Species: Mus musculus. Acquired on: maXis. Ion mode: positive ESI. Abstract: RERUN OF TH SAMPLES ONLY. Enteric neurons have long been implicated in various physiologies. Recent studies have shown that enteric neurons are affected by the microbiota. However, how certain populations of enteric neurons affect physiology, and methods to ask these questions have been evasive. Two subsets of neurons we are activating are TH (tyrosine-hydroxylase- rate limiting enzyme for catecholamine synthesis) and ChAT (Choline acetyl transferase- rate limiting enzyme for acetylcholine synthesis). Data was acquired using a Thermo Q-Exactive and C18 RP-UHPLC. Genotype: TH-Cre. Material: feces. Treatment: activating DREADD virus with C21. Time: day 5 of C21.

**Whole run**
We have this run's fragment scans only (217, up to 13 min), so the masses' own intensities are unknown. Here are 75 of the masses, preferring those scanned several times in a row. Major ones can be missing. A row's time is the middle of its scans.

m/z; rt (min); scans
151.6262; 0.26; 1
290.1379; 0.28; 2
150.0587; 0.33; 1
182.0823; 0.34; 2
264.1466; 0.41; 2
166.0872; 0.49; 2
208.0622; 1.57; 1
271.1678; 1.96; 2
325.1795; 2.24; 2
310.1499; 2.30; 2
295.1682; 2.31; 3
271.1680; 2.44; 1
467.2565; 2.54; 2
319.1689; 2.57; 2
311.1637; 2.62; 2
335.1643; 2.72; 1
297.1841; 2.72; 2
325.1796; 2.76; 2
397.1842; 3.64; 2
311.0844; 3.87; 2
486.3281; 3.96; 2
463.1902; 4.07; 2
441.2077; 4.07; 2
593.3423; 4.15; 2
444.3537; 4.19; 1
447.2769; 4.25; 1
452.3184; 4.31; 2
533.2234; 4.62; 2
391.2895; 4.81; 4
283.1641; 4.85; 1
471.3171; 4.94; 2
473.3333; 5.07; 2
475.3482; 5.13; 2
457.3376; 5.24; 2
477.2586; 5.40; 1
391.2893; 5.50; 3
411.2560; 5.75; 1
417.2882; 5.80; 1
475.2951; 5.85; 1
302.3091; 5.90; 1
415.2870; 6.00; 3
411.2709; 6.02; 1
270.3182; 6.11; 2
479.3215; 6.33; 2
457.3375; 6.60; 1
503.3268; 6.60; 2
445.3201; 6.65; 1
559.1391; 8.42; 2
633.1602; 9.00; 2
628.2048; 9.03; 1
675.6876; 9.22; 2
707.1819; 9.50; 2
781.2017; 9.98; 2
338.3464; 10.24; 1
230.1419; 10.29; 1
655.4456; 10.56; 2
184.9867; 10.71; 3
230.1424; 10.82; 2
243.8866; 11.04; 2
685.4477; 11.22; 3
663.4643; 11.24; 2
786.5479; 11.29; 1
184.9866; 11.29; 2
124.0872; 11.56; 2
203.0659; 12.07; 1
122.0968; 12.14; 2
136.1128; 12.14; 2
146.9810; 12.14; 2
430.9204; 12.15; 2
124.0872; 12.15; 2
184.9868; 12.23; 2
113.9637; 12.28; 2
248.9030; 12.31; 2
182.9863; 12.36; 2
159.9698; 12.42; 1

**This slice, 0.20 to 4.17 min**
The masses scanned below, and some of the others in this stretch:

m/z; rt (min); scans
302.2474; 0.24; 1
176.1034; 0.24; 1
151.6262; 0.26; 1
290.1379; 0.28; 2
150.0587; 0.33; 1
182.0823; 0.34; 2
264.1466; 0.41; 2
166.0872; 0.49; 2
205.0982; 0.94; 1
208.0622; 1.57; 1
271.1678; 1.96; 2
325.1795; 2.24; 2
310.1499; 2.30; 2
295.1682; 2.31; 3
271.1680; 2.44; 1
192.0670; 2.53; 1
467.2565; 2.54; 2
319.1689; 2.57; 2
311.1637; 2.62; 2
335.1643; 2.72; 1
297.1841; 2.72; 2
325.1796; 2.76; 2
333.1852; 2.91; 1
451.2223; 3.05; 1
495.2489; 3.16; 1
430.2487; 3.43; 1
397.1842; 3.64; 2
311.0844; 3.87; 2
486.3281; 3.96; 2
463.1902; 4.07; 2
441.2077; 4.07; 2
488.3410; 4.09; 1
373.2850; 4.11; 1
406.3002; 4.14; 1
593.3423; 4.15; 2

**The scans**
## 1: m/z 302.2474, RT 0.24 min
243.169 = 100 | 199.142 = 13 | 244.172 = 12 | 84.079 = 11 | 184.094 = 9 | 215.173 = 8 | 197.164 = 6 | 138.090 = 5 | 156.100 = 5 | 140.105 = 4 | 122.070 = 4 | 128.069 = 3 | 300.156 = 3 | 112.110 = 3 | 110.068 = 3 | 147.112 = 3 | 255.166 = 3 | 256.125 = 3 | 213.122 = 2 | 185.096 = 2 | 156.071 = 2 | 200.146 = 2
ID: Ion formula probably C15H32N3O3+. Estimated probability 0.64.
Assigned peaks:
  243.169: C12H23N2O3+
  215.173: C11H23N2O2+
  199.142: C10H19N2O2+
  197.164: C11H21N2O+
  156.100: C8H14NO2+
  140.105: C8H14NO+
  138.090: C8H12NO+
  84.079: C5H10N+

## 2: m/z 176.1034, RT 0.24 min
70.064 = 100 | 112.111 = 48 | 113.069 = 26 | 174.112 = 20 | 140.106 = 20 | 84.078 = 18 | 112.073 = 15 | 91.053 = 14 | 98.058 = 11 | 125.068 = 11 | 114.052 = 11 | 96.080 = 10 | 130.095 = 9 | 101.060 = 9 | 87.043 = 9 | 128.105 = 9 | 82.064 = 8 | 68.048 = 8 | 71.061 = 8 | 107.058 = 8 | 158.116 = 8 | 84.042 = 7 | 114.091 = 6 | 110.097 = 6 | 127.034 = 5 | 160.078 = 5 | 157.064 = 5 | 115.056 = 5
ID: Ion formula probably C6H14N3O3+. A better scan would help confirm this.

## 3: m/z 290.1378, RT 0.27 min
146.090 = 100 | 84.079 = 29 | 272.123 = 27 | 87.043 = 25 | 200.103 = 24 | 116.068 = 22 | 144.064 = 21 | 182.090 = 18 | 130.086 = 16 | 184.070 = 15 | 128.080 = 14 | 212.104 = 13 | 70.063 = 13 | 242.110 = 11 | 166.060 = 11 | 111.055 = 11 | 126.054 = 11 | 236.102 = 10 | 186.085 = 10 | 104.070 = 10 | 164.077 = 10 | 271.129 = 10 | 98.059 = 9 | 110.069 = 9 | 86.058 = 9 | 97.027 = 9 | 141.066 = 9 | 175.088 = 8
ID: Ion formula probably C11H20N3O6+. Estimated probability 0.63.
Assigned peaks:
  272.123: C11H18N3O5+
  242.110: C10H16N3O4+
  236.102: C11H14N3O3+
  200.103: C8H14N3O3+
  186.085: C7H12N3O3+
  184.070: C7H10N3O3+
  182.090: C8H12N3O2+
  146.090: C5H12N3O2+
  144.064: C6H10NO3+
  141.066: C6H9N2O2+
  130.086: C6H12NO2+
  128.080: C5H10N3O+
  126.054: C6H8NO2+
  116.068: C5H10NO2+
  111.055: C5H7N2O+
  110.069: C5H8N3+
  104.070: C4H10NO2+
  98.059: C5H8NO+
  97.027: C5H5O2+
  87.043: C4H7O2+
  86.058: C4H8NO+
  84.079: C5H10N+

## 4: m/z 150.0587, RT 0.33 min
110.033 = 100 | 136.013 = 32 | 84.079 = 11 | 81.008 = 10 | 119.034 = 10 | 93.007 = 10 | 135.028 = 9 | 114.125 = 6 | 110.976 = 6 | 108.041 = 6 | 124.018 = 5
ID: Ion formula probably C5H12NO2S+. Some main peaks are unassigned, so the spectrum may be mixed.

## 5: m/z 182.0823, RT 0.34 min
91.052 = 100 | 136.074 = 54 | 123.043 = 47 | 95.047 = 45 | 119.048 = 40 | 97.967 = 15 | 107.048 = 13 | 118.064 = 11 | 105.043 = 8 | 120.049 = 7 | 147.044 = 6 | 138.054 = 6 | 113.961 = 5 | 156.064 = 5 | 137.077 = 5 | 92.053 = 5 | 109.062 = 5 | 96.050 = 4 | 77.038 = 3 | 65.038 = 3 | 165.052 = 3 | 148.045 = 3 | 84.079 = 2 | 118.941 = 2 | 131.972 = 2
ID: [M+H]+ of C9H11NO3, probably Tyrosine, NC(Cc1ccc(O)cc1)C(=O)O. Estimated probability 0.89. Likely class: Carboxylic acids and derivatives.
Ranked candidates for C9H11NO3 [M+H]+:
  Tyrosine, NC(Cc1ccc(O)cc1)C(=O)O (0.89)
  something else (0.11)
Assigned peaks:
  156.064: C7H10NO3+
  147.044: C9H7O2+
  138.054: C7H8NO2+
  136.074: C8H10NO+ tyrosine immonium
  123.043: C7H7O2+
  119.048: C8H7O+
  118.064: C8H8N+
  109.062: C7H9O+ (piece *Cc1ccc(O)cc1)
  107.048: C7H7O+ hydroxybenzyl
  95.047: C6H7O+ (piece *c1ccc(O)cc1)
  91.052: C7H7+ benzyl/tropylium

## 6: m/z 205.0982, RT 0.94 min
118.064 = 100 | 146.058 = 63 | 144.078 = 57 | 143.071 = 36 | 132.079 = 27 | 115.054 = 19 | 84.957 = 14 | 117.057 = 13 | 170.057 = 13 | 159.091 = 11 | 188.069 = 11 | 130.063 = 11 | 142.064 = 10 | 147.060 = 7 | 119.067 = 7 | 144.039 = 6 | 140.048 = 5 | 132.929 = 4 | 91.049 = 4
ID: [M+H]+ of C11H12N2O2, probably Tryptophan, NC(Cc1c[nH]c2ccccc12)C(=O)O. Estimated probability 0.71. Likely class: Indoles and derivatives.
Ranked candidates for C11H12N2O2 [M+H]+:
  Tryptophan, NC(Cc1c[nH]c2ccccc12)C(=O)O (0.71)
  something else (0.29)
Assigned peaks:
  188.069: C11H10NO2+
  159.091: C10H11N2+ tryptophan immonium
  146.058: C9H8NO+
  142.064: C10H8N+
  140.048: C10H6N+
  132.079: C9H10N+ (piece *Cc1c[nH]c2ccccc12)
  130.063: C9H8N+ indolylmethyl (quinolinium)
  118.064: C8H8N+ (piece *c1c[nH]c2ccccc12)
  115.054: C9H7+
  91.049: C2H7N2O2+

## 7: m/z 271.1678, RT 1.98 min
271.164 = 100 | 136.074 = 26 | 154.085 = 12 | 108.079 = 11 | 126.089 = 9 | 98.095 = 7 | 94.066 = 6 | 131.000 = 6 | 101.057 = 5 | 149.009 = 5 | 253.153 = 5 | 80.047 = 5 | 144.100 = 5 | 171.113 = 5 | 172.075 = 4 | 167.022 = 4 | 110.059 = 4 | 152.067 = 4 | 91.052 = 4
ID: Ion formula probably C13H23N2O4+. A better scan would help confirm this. Estimated probability 0.53.
Assigned peaks:
  271.164: C13H23N2O4+ (precursor)
  253.153: C13H21N2O3+
  172.075: C11H10NO+
  171.113: C8H15N2O2+
  154.085: C8H12NO2+
  144.100: C7H14NO2+
  136.074: C8H10NO+
  126.089: C7H12NO+
  110.059: C6H8NO+
  108.079: C7H10N+
  101.057: C5H9O2+
  98.095: C6H12N+
  94.066: C6H8N+
  91.052: C2H7N2O2+

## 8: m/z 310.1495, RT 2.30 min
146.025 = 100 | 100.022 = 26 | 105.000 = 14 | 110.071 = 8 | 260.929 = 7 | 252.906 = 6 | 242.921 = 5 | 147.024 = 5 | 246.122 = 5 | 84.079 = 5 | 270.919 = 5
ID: Ion formula probably C16H24NO3S+. Estimated probability 0.56.
Ranked candidates for C16H23NO3S [M+H]+:
  CCC(C)(C)c1ccc(OCC2NC(C(=O)O)CS2)cc1 (0.09)
  Cc1ccc(C(C)(C)C)c(OCC2NC(C(=O)O)CS2)c1 (0.08)
  something else (0.83)
Assigned peaks:
  146.025: C5H8NO2S+
  105.000: C3H5O2S+
  100.022: C4H6NS+
  84.079: C5H10N+

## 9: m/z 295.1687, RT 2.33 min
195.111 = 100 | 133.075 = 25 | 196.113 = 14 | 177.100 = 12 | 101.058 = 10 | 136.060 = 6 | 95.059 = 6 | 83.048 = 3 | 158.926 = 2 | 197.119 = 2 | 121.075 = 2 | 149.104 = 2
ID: Ion formula probably C15H23N2O4+. Estimated probability 0.61.
Assigned peaks:
  195.111: C10H15N2O2+
  177.100: C10H13N2O+
  136.060: C4H10NO4+
  133.075: C8H9N2+
  101.058: C5H9O2+
  95.059: C5H7N2+

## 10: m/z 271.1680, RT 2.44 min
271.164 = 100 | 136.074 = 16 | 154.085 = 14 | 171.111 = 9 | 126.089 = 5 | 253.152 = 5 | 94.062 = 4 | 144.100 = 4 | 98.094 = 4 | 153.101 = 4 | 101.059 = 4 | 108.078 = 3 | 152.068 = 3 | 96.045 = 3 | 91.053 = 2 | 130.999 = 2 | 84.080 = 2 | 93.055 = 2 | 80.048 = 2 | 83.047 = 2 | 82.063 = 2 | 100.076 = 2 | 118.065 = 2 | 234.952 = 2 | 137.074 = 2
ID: Likely formula C13H22N2O4 ([M+H]+, ion C13H23N2O4+). Estimated probability 0.77.
Ranked candidates for C13H22N2O4 [M+H]+:
  O=C(O)CCCCN=CCC=NCCCCC(=O)O (in silico) (0.10)
  something else (0.90)
Assigned peaks:
  271.164: C13H23N2O4+ (precursor)
  253.152: C13H21N2O3+
  171.111: C8H15N2O2+
  154.085: C8H12NO2+
  153.101: C8H13N2O+
  152.068: C8H10NO2+
  144.100: C7H14NO2+
  136.074: C8H10NO+
  126.089: C7H12NO+
  118.065: C8H8N+
  101.059: C5H9O2+
  100.076: C5H10NO+
  98.094: C6H12N+
  96.045: C5H6NO+
  93.055: C3H9O3+
  91.053: C7H7+
  84.080: C5H10N+
  83.047: C5H7O+
  82.063: C5H8N+
  80.048: C5H6N+

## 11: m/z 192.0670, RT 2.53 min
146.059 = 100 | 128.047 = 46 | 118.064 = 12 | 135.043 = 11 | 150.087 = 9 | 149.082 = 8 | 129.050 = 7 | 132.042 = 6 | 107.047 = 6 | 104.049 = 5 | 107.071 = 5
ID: [M+H]+ of C10H9NO3, probably (2-oxo-2,3-dihydro-1H-indol-3-yl)acetic acid, O=C(O)CC1C(O)=Nc2ccccc21. Estimated probability 0.86. Likely class: Indoles and derivatives.
Ranked candidates for C10H9NO3 [M+H]+:
  (2-oxo-2,3-dihydro-1H-indol-3-yl)acetic acid, O=C(O)CC1C(O)=Nc2ccccc21 (0.86)
  something else (0.14)
Assigned peaks:
  146.059: C9H8NO+
  135.043: C8H7O2+
  132.042: C8H6NO+ (piece *C1C(O)=Nc2ccccc21)
  128.047: C9H6N+
  118.064: C8H8N+
  107.047: C7H7O+
  104.049: C7H6N+

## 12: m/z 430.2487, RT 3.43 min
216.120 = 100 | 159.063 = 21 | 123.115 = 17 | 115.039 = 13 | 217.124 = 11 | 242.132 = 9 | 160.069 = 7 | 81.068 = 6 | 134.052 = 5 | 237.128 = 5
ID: [M+H]+ of C21H35NO8, probably COC(=O)CCC(=O)OCCN1C(C)(C)CC(OC(=O)CCC(=O)OC)CC1(C)C. Estimated probability 0.77. Likely class: Carboxylic acids and derivatives.
Ranked candidates for C21H35NO8 [M+H]+:
  COC(=O)CCC(=O)OCCN1C(C)(C)CC(OC(=O)CCC(=O)OC)CC1(C)C (0.77)
  something else (0.23)
Assigned peaks:
  216.120: C10H18NO4+
  159.063: C7H11O4+ (piece *CCOC(=O)CCC(=O)OC)
  123.115: C9H15+
  115.039: C5H7O3+ (piece *C(=O)CCC(=O)OC)
  81.068: C6H9+

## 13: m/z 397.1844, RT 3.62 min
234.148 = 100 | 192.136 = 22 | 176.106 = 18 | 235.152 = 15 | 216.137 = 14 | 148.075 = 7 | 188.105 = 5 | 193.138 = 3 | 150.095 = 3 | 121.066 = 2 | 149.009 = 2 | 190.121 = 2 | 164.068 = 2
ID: Ion formula probably C19H29N2O5S+. Estimated probability 0.56.
Assigned peaks:
  234.148: C14H20NO2+
  216.137: C14H18NO+
  192.136: C12H18NO+
  188.105: C12H14NO+
  176.106: C11H14NO+
  148.075: C9H10NO+

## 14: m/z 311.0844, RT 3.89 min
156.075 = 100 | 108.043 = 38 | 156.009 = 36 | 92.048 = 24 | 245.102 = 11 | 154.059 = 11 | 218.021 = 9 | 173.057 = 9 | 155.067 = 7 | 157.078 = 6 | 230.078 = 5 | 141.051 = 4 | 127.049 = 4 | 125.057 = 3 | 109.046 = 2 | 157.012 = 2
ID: [M+H]+ of C12H14N4O4S, probably Sulfadimethoxine, COc1cc(NS(=O)(=O)c2ccc(N)cc2)nc(OC)n1. Estimated probability 0.79. Likely class: Benzene and substituted derivatives.
Ranked candidates for C12H14N4O4S [M+H]+:
  Sulfadimethoxine, COc1cc(NS(=O)(=O)c2ccc(N)cc2)nc(OC)n1 (0.79)
  sulphamoprine, COc1cc(OC)nc(NS(=O)(=O)c2ccc(N)cc2)n1 (0.09)
  Sulfadoxine, COc1ncnc(NS(=O)(=O)c2ccc(N)cc2)c1OC (0.05)
  something else (0.07)
Assigned peaks:
  245.102: C12H13N4O2+
  173.057: C6H9N2O4+
  156.075: C6H10N3O2+ (piece *Nc1cc(OC)nc(OC)n1)
  154.059: C6H8N3O2+ (piece *Nc1cc(OC)nc(OC)n1)
  92.048: C6H6N+ (piece *c1ccc(N)cc1)

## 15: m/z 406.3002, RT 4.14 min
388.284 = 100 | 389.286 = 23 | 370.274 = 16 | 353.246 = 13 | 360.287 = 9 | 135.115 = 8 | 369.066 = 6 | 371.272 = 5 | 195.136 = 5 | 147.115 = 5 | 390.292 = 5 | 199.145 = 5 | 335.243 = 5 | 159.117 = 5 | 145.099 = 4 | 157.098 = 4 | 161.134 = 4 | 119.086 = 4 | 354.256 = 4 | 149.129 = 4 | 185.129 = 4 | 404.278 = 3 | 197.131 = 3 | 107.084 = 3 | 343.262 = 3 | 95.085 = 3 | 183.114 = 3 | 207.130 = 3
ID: Likely formula C24H39NO4 ([M+H]+, ion C24H40NO4+). Estimated probability 0.76. Likely class: Steroids and steroid derivatives.
Ranked candidates for C24H39NO4 [M+H]+:
  CC(CCC(=O)O)C1CCC2C3C(=NO)CC4CC(O)CCC4(C)C3CCC12C (0.13)
  CC(CCC(=O)O)C1CCC2C3NC(=O)CC4CC(O)CCC4(C)C3CCC12C (0.10)
  CC(CCC(=O)O)C1CCC2C3CCC4CC(O)CCC4(C)C3CC(=O)NC12C (0.06)
  CC(CCC(=O)O)C1CCC2C3C(N)C(=O)C4CC(O)CCC4(C)C3CCC12C (in silico) (0.06)
  CC(CCC(=O)O)C1CCC2C1(C)CCC1C3(C)CCC(O)CC3CC(=O)C12N (0.04)
  something else (0.61)
Assigned peaks:
  388.284: C24H38NO3+
  370.274: C24H36NO2+
  360.287: C23H38NO2+
  353.246: C24H33O2+
  199.145: C15H19+
  195.136: C12H19O2+
  159.117: C12H15+
  147.115: C11H15+
  145.099: C11H13+
  135.115: C10H15+

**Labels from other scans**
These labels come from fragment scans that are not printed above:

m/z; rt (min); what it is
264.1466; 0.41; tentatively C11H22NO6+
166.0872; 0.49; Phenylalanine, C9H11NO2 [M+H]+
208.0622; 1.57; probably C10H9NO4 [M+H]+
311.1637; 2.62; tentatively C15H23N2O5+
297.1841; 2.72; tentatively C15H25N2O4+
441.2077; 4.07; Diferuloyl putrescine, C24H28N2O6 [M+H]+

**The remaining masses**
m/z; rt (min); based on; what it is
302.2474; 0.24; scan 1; tentatively C15H32N3O3+
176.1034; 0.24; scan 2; tentatively C6H14N3O3+
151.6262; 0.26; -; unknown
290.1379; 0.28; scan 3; tentatively C11H20N3O6+
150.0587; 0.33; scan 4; tentatively C5H12NO2S+ (the spectrum may be mixed)
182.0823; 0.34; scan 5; likely Tyrosine, C9H11NO3 [M+H]+
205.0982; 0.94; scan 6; likely Tryptophan, C11H12N2O2 [M+H]+
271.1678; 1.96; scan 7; tentatively C13H23N2O4+
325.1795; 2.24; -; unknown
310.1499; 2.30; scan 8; tentatively C16H24NO3S+
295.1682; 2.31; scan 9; tentatively C15H23N2O4+
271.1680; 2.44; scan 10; probably C13H22N2O4 [M+H]+
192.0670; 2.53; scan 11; likely (2-oxo-2,3-dihydro-1H-indol-3-yl)acetic acid, C10H9NO3 [M+H]+
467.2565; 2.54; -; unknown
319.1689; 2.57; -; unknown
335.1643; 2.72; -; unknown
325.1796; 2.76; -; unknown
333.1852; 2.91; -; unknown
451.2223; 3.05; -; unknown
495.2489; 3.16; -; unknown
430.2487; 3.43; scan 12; likely COC(=O)CCC(=O)OCCN1C(C)(C)CC(OC(=O)CCC(=O)OC)CC1(C)C, C21H35NO8 [M+H]+, usually a lab contaminant
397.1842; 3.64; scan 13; tentatively C19H29N2O5S+
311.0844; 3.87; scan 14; likely Sulfadimethoxine, C12H14N4O4S [M+H]+, often an added standard
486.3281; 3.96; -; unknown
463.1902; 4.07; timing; probably [M+Na]+ of the molecule that gives 441.2077 (Diferuloyl putrescine)
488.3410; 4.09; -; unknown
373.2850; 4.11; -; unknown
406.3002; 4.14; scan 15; probably C24H39NO4 [M+H]+
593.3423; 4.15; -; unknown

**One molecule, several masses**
- At 4.07 min, 2 masses probably come from one molecule, Diferuloyl putrescine (C24H28N2O6): 441.2077 [M+H]+ and 463.1902 [M+Na]+.